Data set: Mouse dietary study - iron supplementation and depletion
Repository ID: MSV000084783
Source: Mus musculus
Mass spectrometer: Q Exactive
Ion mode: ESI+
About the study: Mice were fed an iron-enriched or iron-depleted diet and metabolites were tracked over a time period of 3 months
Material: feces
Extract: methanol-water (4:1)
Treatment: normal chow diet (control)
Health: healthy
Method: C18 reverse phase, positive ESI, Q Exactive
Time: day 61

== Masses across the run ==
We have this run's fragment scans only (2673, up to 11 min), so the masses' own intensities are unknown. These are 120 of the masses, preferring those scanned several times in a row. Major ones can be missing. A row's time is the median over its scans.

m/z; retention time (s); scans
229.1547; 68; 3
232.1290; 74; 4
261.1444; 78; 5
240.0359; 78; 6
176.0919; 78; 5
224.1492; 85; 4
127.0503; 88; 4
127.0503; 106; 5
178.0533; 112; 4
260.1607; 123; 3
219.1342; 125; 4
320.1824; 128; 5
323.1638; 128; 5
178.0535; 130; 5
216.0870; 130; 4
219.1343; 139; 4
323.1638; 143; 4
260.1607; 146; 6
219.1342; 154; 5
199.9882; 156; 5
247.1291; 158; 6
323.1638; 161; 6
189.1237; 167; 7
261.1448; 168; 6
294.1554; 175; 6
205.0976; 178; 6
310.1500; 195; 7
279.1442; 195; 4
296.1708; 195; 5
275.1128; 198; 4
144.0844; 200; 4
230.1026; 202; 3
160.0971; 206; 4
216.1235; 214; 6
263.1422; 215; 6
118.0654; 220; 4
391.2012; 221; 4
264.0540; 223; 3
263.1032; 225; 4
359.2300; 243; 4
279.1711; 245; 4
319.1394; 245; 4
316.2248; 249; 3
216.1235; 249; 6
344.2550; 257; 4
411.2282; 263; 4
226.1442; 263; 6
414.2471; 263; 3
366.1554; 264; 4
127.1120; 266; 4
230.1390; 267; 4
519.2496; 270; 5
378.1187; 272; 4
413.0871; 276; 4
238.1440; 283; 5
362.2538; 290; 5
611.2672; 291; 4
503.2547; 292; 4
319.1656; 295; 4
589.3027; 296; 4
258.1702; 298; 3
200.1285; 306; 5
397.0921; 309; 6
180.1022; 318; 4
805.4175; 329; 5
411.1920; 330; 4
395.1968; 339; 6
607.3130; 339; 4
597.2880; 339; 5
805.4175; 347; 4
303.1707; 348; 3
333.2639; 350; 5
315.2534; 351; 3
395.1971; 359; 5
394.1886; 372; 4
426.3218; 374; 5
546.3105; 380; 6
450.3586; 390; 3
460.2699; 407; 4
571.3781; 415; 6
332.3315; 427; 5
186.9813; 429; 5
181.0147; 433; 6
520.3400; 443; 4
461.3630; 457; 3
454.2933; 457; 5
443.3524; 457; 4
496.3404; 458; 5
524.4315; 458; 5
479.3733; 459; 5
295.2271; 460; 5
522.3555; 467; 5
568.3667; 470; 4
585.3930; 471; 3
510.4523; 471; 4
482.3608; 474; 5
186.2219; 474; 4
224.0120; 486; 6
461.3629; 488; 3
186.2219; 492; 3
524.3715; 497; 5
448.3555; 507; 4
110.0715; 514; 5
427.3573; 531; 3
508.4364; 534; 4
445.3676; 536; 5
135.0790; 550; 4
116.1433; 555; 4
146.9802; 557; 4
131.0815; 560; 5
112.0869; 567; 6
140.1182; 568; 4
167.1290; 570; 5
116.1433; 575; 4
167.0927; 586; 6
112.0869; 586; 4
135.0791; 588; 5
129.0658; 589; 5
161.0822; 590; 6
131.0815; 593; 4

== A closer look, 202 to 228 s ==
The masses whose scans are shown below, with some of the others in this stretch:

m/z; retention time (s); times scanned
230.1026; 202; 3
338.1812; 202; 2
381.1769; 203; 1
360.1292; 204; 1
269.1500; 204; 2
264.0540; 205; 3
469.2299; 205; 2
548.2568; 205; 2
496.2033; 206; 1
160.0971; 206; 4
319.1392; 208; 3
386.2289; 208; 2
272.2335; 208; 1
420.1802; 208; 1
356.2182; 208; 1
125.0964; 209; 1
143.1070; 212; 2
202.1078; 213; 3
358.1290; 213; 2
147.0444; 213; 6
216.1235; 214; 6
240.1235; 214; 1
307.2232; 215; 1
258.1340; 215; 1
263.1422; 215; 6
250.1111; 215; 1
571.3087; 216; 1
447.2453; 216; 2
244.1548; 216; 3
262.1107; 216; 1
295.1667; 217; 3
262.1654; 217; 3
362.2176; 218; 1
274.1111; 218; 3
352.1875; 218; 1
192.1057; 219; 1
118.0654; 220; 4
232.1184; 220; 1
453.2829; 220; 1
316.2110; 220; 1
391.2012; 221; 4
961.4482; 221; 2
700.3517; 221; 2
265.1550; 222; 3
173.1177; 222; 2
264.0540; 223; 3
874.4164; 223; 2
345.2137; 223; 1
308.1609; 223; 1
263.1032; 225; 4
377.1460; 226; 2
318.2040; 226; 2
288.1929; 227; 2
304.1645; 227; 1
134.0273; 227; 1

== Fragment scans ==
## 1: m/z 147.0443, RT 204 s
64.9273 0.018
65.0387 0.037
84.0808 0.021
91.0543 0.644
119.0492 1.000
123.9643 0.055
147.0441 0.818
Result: Ion formula C9H7O2+; adduct and structure open.
Assigned peaks:
91.0543 C7H7+ (loss of C2O2)
119.0492 C8H7O+ (loss of CO)
147.0441 C9H7O2+ (precursor)

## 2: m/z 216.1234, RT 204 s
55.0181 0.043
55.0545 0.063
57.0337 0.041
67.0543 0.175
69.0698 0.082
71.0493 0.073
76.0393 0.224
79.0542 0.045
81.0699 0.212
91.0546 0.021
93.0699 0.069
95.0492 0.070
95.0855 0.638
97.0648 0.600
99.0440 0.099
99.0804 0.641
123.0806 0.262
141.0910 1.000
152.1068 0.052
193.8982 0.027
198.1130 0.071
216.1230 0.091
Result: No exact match. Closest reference: *N=CC(=O)O with * = one 8:1 acyl chain ([M+H]+ 198.1125), shifted by +18.0106 (+H2O). Ion formula C10H18NO4+. Probably water added: a hydrated form, or a less dehydrated ion of the same compound; the site is not known. The scaffold is a hypothesis.
Assigned peaks:
55.0181 C3H3O+
55.0545 C4H7+
67.0543 C5H7+
71.0493 C4H7O+
76.0393 C2H6NO2+
79.0542 C6H7+
81.0699 C6H9+
93.0699 C7H9+
95.0492 C6H7O+
95.0855 C7H11+
97.0648 C6H9O+
99.0440 C5H7O2+
99.0804 C6H11O+
123.0806 C8H11O+ (loss of C2H7NO3)
141.0910 C8H13O2+ (loss of C2H5NO2)
152.1068 C9H14NO+ (loss of CH2O2 + H2O)
198.1130 C10H16NO3+ (loss of H2O)
216.1230 C10H18NO4+ (precursor)

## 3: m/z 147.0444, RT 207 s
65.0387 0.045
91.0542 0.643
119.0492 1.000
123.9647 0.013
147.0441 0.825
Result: Ion formula C9H7O2+; adduct and structure open.
Assigned peaks:
65.0387 C5H5+ (loss of C4H2O2)
91.0542 C7H7+ (loss of C2O2)
119.0492 C8H7O+ (loss of CO)
147.0441 C9H7O2+ (precursor)

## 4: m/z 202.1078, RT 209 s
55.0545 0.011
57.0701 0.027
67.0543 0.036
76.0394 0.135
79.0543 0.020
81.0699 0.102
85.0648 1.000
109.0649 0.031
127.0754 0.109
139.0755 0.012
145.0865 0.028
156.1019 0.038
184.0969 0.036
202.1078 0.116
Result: Ion formula C9H16NO4+; adduct and structure open. Likely class: Carboxylic acids and derivatives.
Assigned peaks:
76.0394 C2H6NO2+
81.0699 C6H9+
85.0648 C5H9O+
127.0754 C7H11O2+ (loss of C2H5NO2)
202.1078 C9H16NO4+ (precursor)

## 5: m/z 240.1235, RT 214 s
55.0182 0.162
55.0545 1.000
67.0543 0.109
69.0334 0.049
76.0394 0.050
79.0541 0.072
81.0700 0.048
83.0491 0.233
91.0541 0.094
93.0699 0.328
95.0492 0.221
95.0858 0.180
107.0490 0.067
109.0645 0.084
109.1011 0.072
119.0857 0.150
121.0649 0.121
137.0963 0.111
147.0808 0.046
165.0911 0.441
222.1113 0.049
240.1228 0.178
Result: Ion formula C12H18NO4+; adduct and structure open. Likely class: Carboxylic acids and derivatives.
Assigned peaks:
55.0182 C3H3O+
55.0545 C4H7+
67.0543 C5H7+
69.0334 C4H5O+
76.0394 C2H6NO2+
79.0541 C6H7+
81.0700 C6H9+
83.0491 C5H7O+
91.0541 C7H7+
93.0699 C7H9+
95.0492 C6H7O+
95.0858 C7H11+
107.0490 C7H7O+
109.0645 C7H9O+
109.1011 C8H13+
119.0857 C9H11+
121.0649 C8H9O+
137.0963 C9H13O+
147.0808 C10H11O+ (loss of C2H7NO3)
165.0911 C10H13O2+ (loss of C2H5NO2)
240.1228 C12H18NO4+ (precursor)

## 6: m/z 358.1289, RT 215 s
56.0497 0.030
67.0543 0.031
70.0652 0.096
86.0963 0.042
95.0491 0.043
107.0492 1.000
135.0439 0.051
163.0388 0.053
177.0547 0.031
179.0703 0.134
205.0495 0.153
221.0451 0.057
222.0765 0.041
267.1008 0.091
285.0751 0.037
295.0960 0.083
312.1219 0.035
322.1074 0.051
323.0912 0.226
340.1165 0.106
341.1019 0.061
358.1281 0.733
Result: Best ion formula, uncertain: C19H20NO6+.
Assigned peaks:
70.0652 C4H8N+
86.0963 C5H12N+
95.0491 C6H7O+
107.0492 C7H7O+
135.0439 C8H7O2+
163.0388 C9H7O3+
179.0703 C10H11O3+
205.0495 C11H9O4+
221.0451 C11H9O5+
222.0765 C11H12NO4+
267.1008 C17H15O3+ (loss of C2H5NO3)
295.0960 C18H15O4+ (loss of CH5NO2)
322.1074 C19H16NO4+ (loss of 2 H2O)
323.0912 C19H15O5+ (loss of H2O + NH3)
341.1019 C19H17O6+ (loss of NH3)
358.1281 C19H20NO6+ (precursor)

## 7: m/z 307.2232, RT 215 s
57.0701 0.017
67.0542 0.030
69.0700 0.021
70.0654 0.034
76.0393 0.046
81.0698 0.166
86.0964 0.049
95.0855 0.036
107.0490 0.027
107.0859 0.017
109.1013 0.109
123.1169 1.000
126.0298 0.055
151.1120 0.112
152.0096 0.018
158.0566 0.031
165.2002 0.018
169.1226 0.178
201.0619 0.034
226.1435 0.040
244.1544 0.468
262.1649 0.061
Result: By mass alone: 169.1226 C10H17O2+, 123.1169 C9H15+, 109.1013 C8H13+, 81.0698 C6H9+.

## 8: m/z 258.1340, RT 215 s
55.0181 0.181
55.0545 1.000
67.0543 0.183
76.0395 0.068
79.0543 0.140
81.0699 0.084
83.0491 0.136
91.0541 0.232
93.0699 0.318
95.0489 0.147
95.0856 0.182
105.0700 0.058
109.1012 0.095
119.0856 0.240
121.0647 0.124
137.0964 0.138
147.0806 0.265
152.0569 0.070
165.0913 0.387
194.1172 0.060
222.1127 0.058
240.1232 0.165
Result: Tentatively the lipid FA 10:2;O2 amide of glycine (C12H19NO5, [M+H]+).
Assigned peaks:
55.0181 C3H3O+
55.0545 C4H7+
67.0543 C5H7+
76.0395 C2H6NO2+
79.0543 C6H7+
81.0699 C6H9+
83.0491 C5H7O+
91.0541 C7H7+
93.0699 C7H9+
95.0489 C6H7O+
95.0856 C7H11+
105.0700 C8H9+
109.1012 C8H13+
119.0856 C9H11+
121.0647 C8H9O+
137.0964 C9H13O+
147.0806 C10H11O+
165.0913 C10H13O2+ (loss of C2H7NO3)
194.1172 C11H16NO2+ (loss of CH2O2 + H2O)
222.1127 C12H16NO3+ (loss of 2 H2O)
240.1232 C12H18NO4+ (loss of H2O)

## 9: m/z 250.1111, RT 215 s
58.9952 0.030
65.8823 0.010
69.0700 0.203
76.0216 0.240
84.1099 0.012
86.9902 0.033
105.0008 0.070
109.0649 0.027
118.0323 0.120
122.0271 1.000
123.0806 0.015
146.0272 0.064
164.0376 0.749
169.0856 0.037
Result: Ion formula C10H20NO4S+; adduct and structure open. Likely class: Carboxylic acids and derivatives.
Assigned peaks:
69.0700 C5H9+
76.0216 C2H6NS+
105.0008 C3H5O2S+
118.0323 C4H8NOS+
122.0271 C3H8NO2S+
146.0272 C5H8NO2S+
164.0376 C5H10NO3S+ (loss of C5H10O)

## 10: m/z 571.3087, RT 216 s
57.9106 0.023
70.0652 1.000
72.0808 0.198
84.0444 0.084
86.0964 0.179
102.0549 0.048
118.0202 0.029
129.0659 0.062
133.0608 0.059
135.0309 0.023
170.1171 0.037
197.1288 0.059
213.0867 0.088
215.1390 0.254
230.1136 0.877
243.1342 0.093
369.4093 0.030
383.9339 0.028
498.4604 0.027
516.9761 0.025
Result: By mass alone: 129.0659 C5H9N2O2+, 86.0964 C5H12N+, 84.0444 C4H6NO+, 72.0808 C4H10N+, 70.0652 C4H8N+. Commonly read as 86.0964 (leucine or isoleucine immonium), 70.0652 (proline immonium), though other structures fit. Tentative formulas, best first: C25H43N6O9+, score 0.30.

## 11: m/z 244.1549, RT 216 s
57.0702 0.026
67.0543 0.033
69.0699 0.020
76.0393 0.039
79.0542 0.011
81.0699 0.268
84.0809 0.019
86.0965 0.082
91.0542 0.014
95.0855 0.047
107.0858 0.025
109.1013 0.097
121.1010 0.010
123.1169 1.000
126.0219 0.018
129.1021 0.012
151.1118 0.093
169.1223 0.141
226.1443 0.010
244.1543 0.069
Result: Ion formula C12H22NO4+; adduct and structure open. Likely class: Carboxylic acids and derivatives.
Assigned peaks:
81.0699 C6H9+
86.0965 C5H12N+
95.0855 C7H11+
109.1013 C8H13+
123.1169 C9H15+
151.1118 C10H15O+ (loss of C2H7NO3)
169.1223 C10H17O2+ (loss of C2H5NO2)
244.1543 C12H22NO4+ (precursor)

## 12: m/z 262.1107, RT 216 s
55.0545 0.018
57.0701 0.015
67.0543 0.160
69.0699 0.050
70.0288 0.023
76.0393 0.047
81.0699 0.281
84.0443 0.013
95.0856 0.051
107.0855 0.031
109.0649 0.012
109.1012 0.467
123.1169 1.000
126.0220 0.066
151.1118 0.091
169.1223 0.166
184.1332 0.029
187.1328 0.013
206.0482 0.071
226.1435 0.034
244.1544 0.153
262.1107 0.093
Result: Ion formula C11H20NO4S+; adduct and structure open.
Assigned peaks:
67.0543 C5H7+
69.0699 C5H9+
76.0393 C2H6NO2+
81.0699 C6H9+
95.0856 C7H11+
109.1012 C8H13+
123.1169 C9H15+
126.0220 C2H8NO3S+
151.1118 C10H15O+
169.1223 C10H17O2+ (loss of CH3NO2S)
206.0482 C7H12NO4S+ (loss of C4H8)
262.1107 C11H20NO4S+ (precursor)

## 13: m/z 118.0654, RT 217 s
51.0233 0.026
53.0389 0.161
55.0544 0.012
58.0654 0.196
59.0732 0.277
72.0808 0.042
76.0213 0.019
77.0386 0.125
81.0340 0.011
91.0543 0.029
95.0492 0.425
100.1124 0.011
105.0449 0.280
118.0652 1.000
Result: Ion formula C8H8N+; adduct and structure open.

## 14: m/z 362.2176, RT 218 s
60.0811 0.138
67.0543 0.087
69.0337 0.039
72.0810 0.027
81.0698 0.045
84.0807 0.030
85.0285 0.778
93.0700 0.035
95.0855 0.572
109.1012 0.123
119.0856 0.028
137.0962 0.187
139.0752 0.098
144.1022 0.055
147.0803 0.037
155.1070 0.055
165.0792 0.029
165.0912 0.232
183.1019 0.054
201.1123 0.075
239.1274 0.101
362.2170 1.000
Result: [M+H]+ of CAR 10:1;O3, C17H31NO7.
Assigned peaks:
60.0811 C3H10N+
67.0543 C5H7+
69.0337 C4H5O+
81.0698 C6H9+
85.0285 C4H5O2+
93.0700 C7H9+
95.0855 C7H11+
109.1012 C8H13+
137.0962 C9H13O+
139.0752 C8H11O2+
144.1022 C7H14NO2+
147.0803 C10H11O+
155.1070 C9H15O2+
165.0912 C10H13O2+
183.1019 C10H15O3+
201.1123 C10H17O4+
362.2170 C17H32NO7+ (precursor)

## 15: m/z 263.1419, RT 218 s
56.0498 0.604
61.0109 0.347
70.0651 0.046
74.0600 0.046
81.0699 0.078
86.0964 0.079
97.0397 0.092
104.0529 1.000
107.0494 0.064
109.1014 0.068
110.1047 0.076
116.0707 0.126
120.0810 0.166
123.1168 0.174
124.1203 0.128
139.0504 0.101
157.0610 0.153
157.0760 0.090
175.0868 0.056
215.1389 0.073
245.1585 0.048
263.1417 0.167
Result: C11H23N2O3S+; most likely C11H22N2O3S as [M+H]+. No structure assigned. Likely class: Carboxylic acids and derivatives.
Assigned peaks:
56.0498 C3H6N+
61.0109 C2H5S+
70.0651 C4H8N+
74.0600 C3H8NO+
81.0699 C6H9+
86.0964 C5H12N+
97.0397 C4H5N2O+
104.0529 C4H10NS+
107.0494 C7H7O+
109.1014 C8H13+
116.0707 C5H10NO2+
120.0810 C8H10N+
123.1168 C9H15+
139.0504 C6H7N2O2+
157.0610 C6H9N2O3+
215.1389 C10H19N2O3+ (loss of CH4S)
263.1417 C11H23N2O3S+ (precursor)

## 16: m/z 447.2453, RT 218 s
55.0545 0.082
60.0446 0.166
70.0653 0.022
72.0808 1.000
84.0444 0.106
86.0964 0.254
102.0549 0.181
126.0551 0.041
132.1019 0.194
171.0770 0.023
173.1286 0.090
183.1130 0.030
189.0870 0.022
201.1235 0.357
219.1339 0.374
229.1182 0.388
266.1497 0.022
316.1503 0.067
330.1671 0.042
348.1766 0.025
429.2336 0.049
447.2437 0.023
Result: C19H35N4O8+; most likely C19H34N4O8 as [M+H]+. No structure assigned.
Assigned peaks:
55.0545 C4H7+
60.0446 C2H6NO+
72.0808 C4H10N+
84.0444 C4H6NO+
86.0964 C5H12N+
102.0549 C4H8NO2+
126.0551 C6H8NO2+
132.1019 C6H14NO2+
173.1286 C8H17N2O2+
201.1235 C9H17N2O3+
219.1339 C9H19N2O4+
229.1182 C10H17N2O4+
316.1503 C13H22N3O6+
429.2336 C19H33N4O7+ (loss of H2O)
447.2437 C19H35N4O8+ (precursor)
Possible structures for C19H34N4O8 [M+H]+ (probability):
0.19 CC(C)CC(NC(=O)C(CO)NC(=O)C(CCC(=O)O)NC(=O)C(N)C(C)C)C(=O)O (in silico)
0.81 something else

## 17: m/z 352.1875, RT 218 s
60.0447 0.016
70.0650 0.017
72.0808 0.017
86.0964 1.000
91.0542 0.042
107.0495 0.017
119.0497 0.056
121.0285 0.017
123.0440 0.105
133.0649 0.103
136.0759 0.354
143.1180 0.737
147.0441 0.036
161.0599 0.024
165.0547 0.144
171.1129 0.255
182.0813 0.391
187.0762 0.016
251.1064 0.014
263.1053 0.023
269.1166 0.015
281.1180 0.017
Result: C17H26N3O5+; most likely C17H25N3O5 as [M+H]+. No structure assigned.
Assigned peaks:
86.0964 C5H12N+
91.0542 C7H7+
119.0497 C8H7O+
123.0440 C7H7O2+
133.0649 C9H9O+
136.0759 C8H10NO+
143.1180 C7H15N2O+
165.0547 C9H9O3+
171.1129 C8H15N2O2+
182.0813 C9H12NO3+
Possible structures for C17H25N3O5 [M+H]+ (probability):
0.20 Gly-Leu-Tyr, CC(C)CC(NC(=O)CN)C(=O)NC(Cc1ccc(O)cc1)C(=O)O
0.12 Gly-Ile-Tyr, CCC(C)C(NC(=O)CN)C(=O)NC(Cc1ccc(O)cc1)C(=O)O
0.68 something else

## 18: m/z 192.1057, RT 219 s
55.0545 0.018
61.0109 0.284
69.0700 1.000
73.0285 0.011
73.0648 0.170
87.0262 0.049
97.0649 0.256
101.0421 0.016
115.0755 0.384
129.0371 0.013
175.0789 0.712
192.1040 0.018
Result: Ion formula C8H18NO2S+; adduct and structure open.
Assigned peaks:
61.0109 C2H5S+
69.0700 C5H9+
73.0648 C4H9O+
87.0262 C4H7S+
97.0649 C6H9O+
115.0755 C6H11O2+ (loss of C2H7NS)
175.0789 C8H15O2S+ (loss of NH3)
192.1040 C8H18NO2S+ (precursor)

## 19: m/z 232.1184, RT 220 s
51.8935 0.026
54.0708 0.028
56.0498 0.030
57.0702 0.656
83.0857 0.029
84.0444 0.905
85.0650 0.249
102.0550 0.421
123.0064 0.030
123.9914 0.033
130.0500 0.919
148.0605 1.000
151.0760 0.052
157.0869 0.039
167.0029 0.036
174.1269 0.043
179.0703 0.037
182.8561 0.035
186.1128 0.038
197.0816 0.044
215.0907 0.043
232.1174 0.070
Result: C10H18NO5+; most likely C10H17NO5 as [M+H]+. No structure assigned. Likely class: Carboxylic acids and derivatives.
Assigned peaks:
57.0702 C4H9+
84.0444 C4H6NO+
85.0650 C5H9O+
102.0550 C4H8NO2+
130.0500 C5H8NO3+
148.0605 C5H10NO4+ (loss of C5H8O)
151.0760 C9H11O2+
197.0816 C10H13O4+ (loss of H2O + NH3)
215.0907 C10H15O5+ (loss of NH3)
232.1174 C10H18NO5+ (precursor)
Possible structures for C10H17NO5 [M+H]+ (probability):
0.32 CC(C)CC(=O)NC(CCC(=O)O)C(=O)O
0.03 Glu-C5:0, CCCCC(=O)NC(CCC(=O)O)C(=O)O (in silico)
0.65 something else

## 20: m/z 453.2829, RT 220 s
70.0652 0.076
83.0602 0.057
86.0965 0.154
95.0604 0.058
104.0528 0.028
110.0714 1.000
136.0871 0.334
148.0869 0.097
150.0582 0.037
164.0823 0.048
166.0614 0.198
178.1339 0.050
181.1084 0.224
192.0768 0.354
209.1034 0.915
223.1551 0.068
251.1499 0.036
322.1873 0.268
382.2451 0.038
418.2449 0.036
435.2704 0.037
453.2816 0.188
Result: C21H37N6O5+; most likely C21H36N6O5 as [M+H]+. No structure assigned. Likely class: Polypeptides.
Assigned peaks:
70.0652 C4H8N+
83.0602 C4H7N2+
86.0965 C5H12N+
95.0604 C5H7N2+
110.0714 C5H8N3+
136.0871 C7H10N3+
148.0869 C8H10N3+
164.0823 C8H10N3O+
166.0614 C7H8N3O2+
178.1339 C10H16N3+
181.1084 C8H13N4O+
192.0768 C9H10N3O2+
209.1034 C9H13N4O2+
223.1551 C11H19N4O+
322.1873 C15H24N5O3+
453.2816 C21H37N6O5+ (precursor)

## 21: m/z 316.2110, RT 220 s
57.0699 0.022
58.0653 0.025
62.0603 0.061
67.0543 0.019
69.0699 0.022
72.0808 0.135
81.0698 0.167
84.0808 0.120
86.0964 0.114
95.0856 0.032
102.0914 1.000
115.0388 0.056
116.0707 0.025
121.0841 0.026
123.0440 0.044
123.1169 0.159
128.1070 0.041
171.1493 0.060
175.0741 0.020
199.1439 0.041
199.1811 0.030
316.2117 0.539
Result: C16H30NO5+; most likely C16H29NO5 as [M+H]+. No structure assigned. Likely class: Fatty Acyls.
Assigned peaks:
62.0603 C2H8NO+
72.0808 C4H10N+
81.0698 C6H9+
84.0808 C5H10N+
86.0964 C5H12N+
102.0914 C5H12NO+
115.0388 C5H7O3+
123.0440 C7H7O2+
123.1169 C9H15+
128.1070 C7H14NO+
316.2117 C16H30NO5+ (precursor)
Possible structures for C16H29NO5 [M+H]+ (probability):
0.10 COC(=O)CCC(=O)OCCN1C(C)(C)CC(O)CC1(C)C
0.04 CC1(C)CC(OC(=O)CCCC(=O)O)CC(C)(C)N1CCO (in silico)
0.04 COC(=O)CCC(=O)OC1CC(C)(C)N(CCO)C(C)(C)C1 (in silico)
0.82 something else

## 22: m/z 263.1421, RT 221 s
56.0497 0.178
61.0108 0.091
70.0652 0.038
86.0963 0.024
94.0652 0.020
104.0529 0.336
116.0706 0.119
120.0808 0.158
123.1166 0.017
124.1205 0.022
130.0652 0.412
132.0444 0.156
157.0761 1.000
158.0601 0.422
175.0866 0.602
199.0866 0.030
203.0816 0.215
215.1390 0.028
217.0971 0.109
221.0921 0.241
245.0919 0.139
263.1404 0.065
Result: Ion formula C11H23N2O3S+; adduct and structure open. A better scan would help confirm this.

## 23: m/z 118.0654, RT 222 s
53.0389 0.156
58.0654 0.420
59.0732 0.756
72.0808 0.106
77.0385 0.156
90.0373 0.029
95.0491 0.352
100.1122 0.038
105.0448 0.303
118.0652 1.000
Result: Ion formula C8H8N+; adduct and structure open.

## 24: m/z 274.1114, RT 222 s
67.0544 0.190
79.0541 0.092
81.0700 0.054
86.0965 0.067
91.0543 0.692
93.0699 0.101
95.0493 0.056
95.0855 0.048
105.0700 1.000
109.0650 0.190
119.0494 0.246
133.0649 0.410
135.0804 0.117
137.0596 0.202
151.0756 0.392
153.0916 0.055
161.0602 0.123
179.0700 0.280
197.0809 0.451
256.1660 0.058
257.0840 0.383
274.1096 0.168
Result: Best ion formula, uncertain: C12H20NO4S+.
Assigned peaks:
67.0544 C5H7+
79.0541 C6H7+
81.0700 C6H9+
91.0543 C7H7+
93.0699 C7H9+
95.0493 C6H7O+
95.0855 C7H11+
105.0700 C8H9+
109.0650 C7H9O+
119.0494 C8H7O+
133.0649 C9H9O+
135.0804 C9H11O+
137.0596 C8H9O2+
151.0756 C9H11O2+
153.0916 C9H13O2+
161.0602 C10H9O2+
179.0700 C10H11O3+
197.0809 C10H13O4+ (loss of C2H7NS)
257.0840 C12H17O4S+ (loss of NH3)
274.1096 C12H20NO4S+ (precursor)

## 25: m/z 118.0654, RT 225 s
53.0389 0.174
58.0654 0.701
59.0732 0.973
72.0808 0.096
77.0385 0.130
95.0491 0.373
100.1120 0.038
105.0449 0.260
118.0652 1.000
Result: Ion formula C8H8N+; adduct and structure open.

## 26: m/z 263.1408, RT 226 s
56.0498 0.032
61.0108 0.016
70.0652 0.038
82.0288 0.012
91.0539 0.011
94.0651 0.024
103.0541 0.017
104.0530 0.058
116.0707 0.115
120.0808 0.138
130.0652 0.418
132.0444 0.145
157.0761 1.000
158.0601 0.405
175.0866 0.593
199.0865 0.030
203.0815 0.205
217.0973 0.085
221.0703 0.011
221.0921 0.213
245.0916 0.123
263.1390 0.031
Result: Best ion formula, uncertain: C14H19N2O3+.
Assigned peaks:
116.0707 C5H10NO2+
120.0808 C8H10N+
130.0652 C9H8N+
132.0444 C8H6NO+
157.0761 C10H9N2+
158.0601 C10H8NO+
175.0866 C10H11N2O+ (loss of C4H8O2)
203.0815 C11H11N2O2+ (loss of C3H8O)
217.0973 C12H13N2O2+ (loss of C2H6O)
221.0921 C11H13N2O3+ (loss of C3H6)
263.1390 C14H19N2O3+ (precursor)

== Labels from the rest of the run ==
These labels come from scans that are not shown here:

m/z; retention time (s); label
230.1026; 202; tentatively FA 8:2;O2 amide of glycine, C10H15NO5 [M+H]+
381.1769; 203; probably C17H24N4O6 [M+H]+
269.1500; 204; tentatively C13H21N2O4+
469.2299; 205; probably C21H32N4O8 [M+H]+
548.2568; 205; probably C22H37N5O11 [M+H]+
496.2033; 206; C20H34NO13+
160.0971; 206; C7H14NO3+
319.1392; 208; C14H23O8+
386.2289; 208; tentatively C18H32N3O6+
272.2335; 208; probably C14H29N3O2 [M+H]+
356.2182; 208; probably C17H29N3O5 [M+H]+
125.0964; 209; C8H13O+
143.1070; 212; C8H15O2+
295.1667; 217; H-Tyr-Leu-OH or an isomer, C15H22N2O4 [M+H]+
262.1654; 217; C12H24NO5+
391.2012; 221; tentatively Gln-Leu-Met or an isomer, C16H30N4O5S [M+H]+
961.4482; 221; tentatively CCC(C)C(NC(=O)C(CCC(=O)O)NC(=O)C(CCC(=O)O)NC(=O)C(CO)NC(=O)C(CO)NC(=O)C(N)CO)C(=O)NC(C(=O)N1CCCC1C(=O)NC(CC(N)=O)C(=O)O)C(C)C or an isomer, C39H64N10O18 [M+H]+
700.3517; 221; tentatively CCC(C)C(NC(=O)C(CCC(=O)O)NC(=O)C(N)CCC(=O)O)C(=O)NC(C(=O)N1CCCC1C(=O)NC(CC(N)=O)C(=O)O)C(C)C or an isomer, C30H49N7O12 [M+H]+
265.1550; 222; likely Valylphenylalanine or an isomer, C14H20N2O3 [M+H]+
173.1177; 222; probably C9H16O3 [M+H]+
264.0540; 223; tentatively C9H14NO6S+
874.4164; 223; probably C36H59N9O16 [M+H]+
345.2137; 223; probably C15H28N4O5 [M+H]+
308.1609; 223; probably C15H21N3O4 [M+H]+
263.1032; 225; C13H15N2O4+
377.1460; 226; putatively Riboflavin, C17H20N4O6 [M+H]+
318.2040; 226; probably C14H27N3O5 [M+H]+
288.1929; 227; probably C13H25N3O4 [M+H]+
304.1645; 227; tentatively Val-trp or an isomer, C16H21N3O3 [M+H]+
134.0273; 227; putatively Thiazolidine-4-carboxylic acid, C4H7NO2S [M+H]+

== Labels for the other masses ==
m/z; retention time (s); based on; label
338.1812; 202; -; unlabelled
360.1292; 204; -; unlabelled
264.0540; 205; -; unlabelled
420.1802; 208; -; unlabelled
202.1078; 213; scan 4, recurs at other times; C9H16NO4+ (perhaps background, or a peak's tail)
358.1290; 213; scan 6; tentatively C19H20NO6+
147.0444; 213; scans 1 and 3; C9H7O2+
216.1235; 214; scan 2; C10H18NO4+
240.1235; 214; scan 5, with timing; probably [M+H-H2O]+ of the molecule that gives 258.1340 (tentatively FA 10:2;O2 amide of glycine)
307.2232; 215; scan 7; unlabelled
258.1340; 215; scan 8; tentatively FA 10:2;O2 amide of glycine, C12H19NO5 [M+H]+
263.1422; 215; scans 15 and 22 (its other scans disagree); probably C11H22N2O3S [M+H]+
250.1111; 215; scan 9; C10H20NO4S+
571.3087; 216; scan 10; unlabelled
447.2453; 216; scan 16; probably C19H34N4O8 [M+H]+
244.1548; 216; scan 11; C12H22NO4+
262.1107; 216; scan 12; C11H20NO4S+
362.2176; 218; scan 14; CAR 10:1;O3, C17H31NO7 [M+H]+
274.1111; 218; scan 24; tentatively C12H20NO4S+
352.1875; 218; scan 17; probably C17H25N3O5 [M+H]+
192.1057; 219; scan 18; C8H18NO2S+
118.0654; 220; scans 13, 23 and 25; probably C8H8N+
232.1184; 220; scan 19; probably C10H17NO5 [M+H]+
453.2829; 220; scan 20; probably C21H36N6O5 [M+H]+
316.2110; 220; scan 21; probably C16H29NO5 [M+H]+

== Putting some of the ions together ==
- At 215 s, 2 masses probably come from one molecule, tentatively FA 10:2;O2 amide of glycine (C12H19NO5): 258.1340 [M+H]+ and 240.1235 [M+H-H2O]+.